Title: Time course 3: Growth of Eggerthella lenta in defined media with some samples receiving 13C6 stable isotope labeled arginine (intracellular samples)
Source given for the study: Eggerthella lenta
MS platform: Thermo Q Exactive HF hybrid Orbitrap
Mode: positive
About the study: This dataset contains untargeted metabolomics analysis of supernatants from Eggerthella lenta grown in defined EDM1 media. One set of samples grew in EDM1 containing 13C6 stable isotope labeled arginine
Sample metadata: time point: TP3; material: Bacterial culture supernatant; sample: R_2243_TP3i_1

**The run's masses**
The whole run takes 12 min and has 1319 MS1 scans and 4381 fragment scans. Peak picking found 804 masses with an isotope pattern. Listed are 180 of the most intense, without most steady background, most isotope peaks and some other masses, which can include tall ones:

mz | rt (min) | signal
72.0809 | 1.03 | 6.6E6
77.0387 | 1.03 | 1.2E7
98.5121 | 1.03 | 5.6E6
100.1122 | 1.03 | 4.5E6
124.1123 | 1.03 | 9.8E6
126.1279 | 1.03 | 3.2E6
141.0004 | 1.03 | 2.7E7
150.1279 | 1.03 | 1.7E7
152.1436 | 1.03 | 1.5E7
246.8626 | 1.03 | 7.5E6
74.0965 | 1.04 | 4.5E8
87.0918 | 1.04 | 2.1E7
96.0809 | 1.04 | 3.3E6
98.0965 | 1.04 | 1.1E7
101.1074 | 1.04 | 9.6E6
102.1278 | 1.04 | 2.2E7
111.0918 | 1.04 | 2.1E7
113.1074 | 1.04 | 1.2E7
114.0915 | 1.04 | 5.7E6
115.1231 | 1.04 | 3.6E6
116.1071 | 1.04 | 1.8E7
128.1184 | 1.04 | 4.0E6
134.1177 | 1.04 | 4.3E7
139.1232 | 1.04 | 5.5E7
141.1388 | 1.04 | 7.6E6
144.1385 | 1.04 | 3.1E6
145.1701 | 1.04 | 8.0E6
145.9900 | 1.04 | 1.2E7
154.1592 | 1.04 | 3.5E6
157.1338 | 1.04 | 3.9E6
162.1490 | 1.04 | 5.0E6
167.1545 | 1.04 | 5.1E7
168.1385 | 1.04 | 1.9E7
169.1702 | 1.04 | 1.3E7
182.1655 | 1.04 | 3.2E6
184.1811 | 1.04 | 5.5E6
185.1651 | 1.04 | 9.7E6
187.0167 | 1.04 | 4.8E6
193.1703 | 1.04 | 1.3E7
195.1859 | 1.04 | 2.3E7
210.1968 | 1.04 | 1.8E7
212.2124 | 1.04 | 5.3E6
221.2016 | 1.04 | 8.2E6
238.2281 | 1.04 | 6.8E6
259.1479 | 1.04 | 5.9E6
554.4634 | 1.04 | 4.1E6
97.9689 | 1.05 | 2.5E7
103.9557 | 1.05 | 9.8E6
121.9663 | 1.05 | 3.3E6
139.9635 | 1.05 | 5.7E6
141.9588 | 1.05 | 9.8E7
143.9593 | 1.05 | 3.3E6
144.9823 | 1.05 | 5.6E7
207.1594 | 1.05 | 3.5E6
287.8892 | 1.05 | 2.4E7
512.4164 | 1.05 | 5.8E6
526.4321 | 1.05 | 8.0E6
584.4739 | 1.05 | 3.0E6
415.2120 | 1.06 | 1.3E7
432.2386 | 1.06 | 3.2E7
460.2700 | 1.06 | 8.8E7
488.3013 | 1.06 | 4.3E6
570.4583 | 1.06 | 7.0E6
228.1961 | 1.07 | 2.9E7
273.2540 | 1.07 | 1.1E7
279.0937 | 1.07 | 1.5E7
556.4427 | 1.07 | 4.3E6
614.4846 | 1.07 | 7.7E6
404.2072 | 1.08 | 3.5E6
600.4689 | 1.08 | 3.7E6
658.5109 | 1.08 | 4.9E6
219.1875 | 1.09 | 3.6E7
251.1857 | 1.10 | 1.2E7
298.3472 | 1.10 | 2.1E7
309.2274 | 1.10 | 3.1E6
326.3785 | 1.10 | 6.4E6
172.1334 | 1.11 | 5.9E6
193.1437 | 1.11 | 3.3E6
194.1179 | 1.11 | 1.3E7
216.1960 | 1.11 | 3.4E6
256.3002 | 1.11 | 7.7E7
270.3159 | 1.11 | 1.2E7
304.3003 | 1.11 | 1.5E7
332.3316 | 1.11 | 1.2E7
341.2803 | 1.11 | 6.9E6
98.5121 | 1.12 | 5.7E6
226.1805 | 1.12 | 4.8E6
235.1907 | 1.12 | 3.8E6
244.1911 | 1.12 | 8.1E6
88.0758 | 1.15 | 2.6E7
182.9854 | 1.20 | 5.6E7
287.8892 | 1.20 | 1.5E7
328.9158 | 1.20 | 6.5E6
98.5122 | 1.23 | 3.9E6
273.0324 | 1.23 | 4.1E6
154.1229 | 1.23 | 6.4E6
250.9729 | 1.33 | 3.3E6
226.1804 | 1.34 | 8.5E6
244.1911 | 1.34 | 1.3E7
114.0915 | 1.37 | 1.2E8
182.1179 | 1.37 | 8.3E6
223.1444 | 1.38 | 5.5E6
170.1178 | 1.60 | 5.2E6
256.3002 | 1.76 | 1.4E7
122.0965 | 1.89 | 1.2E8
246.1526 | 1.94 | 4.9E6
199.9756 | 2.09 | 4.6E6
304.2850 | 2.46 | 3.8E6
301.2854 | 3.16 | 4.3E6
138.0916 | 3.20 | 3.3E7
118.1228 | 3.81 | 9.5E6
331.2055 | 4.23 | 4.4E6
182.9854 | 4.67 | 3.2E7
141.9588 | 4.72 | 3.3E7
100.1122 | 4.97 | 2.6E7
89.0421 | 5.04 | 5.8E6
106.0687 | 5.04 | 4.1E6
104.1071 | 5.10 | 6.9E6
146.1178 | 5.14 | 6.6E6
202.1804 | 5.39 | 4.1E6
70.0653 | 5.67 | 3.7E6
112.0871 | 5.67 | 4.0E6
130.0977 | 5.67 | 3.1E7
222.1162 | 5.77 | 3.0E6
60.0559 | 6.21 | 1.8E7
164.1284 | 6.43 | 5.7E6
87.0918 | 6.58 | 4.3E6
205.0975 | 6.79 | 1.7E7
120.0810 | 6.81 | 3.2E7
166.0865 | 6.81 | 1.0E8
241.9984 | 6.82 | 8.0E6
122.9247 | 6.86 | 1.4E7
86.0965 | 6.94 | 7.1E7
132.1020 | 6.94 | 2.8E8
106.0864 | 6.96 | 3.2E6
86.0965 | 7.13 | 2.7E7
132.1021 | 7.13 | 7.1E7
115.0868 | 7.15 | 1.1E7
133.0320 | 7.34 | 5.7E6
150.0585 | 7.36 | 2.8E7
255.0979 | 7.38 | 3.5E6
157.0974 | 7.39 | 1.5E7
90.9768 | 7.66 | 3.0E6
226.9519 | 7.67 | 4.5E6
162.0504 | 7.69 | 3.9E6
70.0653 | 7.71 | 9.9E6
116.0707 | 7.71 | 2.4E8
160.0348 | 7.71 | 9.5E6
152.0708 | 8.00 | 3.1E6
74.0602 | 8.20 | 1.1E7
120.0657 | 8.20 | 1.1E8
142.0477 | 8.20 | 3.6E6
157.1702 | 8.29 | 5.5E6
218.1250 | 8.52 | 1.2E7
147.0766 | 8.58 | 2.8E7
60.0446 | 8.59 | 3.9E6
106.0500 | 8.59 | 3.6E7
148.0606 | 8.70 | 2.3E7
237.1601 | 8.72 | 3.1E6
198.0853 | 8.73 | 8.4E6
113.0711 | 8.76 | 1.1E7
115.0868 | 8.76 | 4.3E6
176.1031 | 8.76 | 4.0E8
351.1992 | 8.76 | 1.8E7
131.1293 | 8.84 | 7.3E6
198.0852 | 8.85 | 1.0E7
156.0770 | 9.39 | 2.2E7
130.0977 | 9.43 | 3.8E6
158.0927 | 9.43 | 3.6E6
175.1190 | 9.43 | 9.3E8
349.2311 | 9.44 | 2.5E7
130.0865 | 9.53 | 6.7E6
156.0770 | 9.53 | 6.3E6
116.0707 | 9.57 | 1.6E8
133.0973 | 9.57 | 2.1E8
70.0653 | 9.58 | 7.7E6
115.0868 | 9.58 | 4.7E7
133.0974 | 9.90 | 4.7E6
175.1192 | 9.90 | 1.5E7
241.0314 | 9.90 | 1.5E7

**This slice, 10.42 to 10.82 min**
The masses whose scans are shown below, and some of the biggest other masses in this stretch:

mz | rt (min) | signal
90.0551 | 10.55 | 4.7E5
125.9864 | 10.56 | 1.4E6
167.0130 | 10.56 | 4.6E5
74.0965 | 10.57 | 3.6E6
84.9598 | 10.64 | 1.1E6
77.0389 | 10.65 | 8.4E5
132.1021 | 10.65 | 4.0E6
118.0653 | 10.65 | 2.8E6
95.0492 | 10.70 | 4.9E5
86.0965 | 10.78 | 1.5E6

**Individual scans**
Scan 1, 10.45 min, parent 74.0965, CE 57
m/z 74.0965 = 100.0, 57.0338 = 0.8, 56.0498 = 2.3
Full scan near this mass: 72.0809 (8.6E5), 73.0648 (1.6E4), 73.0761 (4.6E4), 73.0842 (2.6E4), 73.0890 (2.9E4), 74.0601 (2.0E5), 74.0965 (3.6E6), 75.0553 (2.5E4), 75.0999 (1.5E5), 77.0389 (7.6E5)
Composition C4H12N+; not identified further.

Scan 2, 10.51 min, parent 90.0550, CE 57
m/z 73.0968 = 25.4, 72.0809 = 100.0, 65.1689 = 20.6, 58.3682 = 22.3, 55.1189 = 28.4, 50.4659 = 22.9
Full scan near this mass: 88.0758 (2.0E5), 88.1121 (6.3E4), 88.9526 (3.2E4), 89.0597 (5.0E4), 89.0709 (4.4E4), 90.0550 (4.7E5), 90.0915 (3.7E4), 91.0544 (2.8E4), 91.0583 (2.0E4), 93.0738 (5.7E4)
Tentative composition C3H8NO2+. Some main peaks are unassigned, so the spectrum may be mixed.

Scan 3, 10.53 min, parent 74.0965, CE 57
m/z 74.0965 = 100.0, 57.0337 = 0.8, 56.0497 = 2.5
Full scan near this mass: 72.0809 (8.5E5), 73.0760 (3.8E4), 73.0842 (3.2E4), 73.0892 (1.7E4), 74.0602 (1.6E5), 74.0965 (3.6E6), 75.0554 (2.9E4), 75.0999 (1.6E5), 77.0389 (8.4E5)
Composition C4H12N+; not identified further.

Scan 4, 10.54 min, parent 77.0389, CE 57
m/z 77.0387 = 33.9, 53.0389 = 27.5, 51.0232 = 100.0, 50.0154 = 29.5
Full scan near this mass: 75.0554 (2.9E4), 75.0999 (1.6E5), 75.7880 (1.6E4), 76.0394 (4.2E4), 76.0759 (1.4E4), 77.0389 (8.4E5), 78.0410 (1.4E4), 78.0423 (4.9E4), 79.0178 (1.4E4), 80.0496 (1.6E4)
Tentative composition C6H5+. May be an in-source fragment.
Peak assignments: 50.0154 C4H2+•; 51.0232 C4H3+; 77.0387 C6H5+ (precursor)

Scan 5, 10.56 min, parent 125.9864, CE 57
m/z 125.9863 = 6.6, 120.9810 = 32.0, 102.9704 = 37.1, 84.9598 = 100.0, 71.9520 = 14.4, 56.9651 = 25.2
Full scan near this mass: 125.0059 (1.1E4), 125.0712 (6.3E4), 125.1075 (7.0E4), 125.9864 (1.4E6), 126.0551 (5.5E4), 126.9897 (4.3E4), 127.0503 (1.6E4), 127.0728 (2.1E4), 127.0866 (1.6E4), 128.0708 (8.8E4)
Likely calcium adduct ion: CaC3H4NO2+.

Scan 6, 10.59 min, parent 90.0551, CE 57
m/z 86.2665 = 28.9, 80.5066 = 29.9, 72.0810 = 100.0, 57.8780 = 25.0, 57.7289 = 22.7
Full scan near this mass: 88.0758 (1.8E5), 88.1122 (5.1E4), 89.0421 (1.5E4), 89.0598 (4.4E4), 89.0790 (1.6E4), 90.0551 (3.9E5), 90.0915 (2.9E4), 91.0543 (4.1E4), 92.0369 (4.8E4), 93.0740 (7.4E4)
Tentative composition C3H8NO2+. A better scan would help confirm this. Some main peaks are unassigned, so the spectrum may be mixed.

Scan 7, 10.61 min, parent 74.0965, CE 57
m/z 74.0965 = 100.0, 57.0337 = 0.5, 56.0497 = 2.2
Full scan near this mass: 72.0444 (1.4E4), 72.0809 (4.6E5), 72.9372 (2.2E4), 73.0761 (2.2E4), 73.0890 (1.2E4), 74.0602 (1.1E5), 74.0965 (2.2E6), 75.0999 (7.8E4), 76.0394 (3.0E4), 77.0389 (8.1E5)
Composition C4H12N+; not identified further.

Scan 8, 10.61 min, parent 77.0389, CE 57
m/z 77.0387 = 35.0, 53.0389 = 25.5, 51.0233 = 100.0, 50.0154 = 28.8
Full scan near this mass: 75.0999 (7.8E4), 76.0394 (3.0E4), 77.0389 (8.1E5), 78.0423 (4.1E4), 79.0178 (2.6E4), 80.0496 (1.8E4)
Tentative composition C6H5+. May be an in-source fragment.
Peak assignments: 50.0154 C4H2+•; 51.0233 C4H3+; 77.0387 C6H5+ (precursor)

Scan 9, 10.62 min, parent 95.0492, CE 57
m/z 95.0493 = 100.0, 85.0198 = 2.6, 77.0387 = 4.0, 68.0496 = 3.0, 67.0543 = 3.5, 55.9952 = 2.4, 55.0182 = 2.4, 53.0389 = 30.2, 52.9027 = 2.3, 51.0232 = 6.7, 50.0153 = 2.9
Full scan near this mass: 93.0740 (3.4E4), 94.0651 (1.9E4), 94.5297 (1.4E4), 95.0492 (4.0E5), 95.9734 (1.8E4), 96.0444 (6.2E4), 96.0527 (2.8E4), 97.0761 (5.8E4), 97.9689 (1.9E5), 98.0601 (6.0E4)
Composition C6H7O+; not identified further. May be an in-source fragment.
Peak assignments: 51.0232 C4H3+; 53.0389 C4H5+; 55.0182 C3H3O+; 67.0543 C5H7+; 77.0387 C6H5+; 95.0493 C6H7O+ (precursor)

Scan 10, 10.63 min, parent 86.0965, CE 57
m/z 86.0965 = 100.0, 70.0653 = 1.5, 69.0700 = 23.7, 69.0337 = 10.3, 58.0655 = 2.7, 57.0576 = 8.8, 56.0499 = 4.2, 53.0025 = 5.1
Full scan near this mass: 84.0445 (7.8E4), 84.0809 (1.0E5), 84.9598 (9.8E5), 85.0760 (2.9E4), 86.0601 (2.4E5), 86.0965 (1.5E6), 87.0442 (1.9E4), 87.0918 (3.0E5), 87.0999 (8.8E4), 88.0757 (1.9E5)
Ion C5H12N+, likely [M+H]+ of C5H11N; structure open.
Peak assignments: 56.0499 C3H6N+; 58.0655 C3H8N+; 69.0700 C5H9+; 70.0653 C4H8N+; 86.0965 C5H12N+ (precursor)
Possible structures for C5H11N [M+H]+ (probability): pentan-2-imine, CCCC(C)=N (0.07); Piperidine, C1CCNCC1 (0.07); not listed (0.86)

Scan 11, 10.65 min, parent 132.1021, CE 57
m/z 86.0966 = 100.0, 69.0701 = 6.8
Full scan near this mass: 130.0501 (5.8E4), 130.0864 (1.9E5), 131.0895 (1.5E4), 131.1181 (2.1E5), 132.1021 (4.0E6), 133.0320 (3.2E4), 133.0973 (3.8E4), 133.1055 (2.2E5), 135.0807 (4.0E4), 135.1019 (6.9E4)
Ion C6H14NO2+, likely [M+H]+ of C6H13NO2; structure open. Class: Carboxylic acids and derivatives.
Peak assignments: 69.0701 C5H9+; 86.0966 C5H12N+
Possible structures for C6H13NO2 [M+H]+ (probability): Leucine, CC(C)CC(N)C(=O)O (0.32); Isoleucine, CCC(C)C(N)C(=O)O (0.10); Norleucine, CCCCC(N)C(=O)O (0.04); not listed (0.54)

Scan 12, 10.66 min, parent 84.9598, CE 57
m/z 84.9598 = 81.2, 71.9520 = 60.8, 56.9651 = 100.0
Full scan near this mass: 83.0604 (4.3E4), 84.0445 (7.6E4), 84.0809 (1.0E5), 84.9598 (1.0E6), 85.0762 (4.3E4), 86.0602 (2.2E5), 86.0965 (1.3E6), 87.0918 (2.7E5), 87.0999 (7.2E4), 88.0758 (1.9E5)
Likely inorganic or metal-containing ion. A better scan would help confirm this.

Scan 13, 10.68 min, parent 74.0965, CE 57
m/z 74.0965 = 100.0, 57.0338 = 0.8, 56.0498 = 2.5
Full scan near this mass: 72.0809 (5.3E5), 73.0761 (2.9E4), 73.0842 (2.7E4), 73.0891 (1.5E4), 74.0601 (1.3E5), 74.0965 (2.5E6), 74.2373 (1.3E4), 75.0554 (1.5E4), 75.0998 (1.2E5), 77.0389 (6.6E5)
Composition C4H12N+; not identified further.

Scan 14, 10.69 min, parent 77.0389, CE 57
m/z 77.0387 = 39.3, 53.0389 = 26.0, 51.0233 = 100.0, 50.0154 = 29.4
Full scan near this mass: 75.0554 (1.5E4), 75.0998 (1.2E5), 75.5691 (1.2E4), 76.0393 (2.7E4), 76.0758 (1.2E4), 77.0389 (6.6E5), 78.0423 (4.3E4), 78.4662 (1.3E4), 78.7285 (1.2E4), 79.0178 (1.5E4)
Composition C6H5+; not identified further. May be an in-source fragment.
Peak assignments: 50.0154 C4H2+•; 51.0233 C4H3+; 77.0387 C6H5+ (precursor)

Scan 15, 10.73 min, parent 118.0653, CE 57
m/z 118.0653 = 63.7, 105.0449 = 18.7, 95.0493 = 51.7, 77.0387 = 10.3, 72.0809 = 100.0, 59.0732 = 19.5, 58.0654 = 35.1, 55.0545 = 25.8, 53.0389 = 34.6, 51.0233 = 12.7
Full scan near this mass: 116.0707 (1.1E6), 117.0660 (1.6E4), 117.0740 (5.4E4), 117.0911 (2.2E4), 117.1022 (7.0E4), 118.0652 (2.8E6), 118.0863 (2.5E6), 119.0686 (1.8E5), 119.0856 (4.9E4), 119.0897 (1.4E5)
Composition C8H8N+; not identified further.

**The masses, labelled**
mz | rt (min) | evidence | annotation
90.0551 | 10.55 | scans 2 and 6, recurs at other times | tentatively C3H8NO2+ (the spectrum may be mixed) (perhaps background, or a peak's tail)
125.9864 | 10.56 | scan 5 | probably a calcium adduct ion
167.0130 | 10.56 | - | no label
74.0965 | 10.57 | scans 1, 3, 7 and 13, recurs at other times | probably C4H12N+ (perhaps background, or a peak's tail)
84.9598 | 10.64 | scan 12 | probably an inorganic or metal-containing ion
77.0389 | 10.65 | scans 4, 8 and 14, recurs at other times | tentatively C6H5+ (perhaps background, or a peak's tail)
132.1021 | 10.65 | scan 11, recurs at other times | probably C6H13NO2 [M+H]+ (perhaps background, or a peak's tail)
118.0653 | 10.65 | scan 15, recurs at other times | probably C8H8N+ (perhaps background, or a peak's tail)
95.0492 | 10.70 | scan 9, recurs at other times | C6H7O+ (perhaps background, or a peak's tail)
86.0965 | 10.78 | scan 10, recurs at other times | probably C5H11N [M+H]+ (perhaps background, or a peak's tail)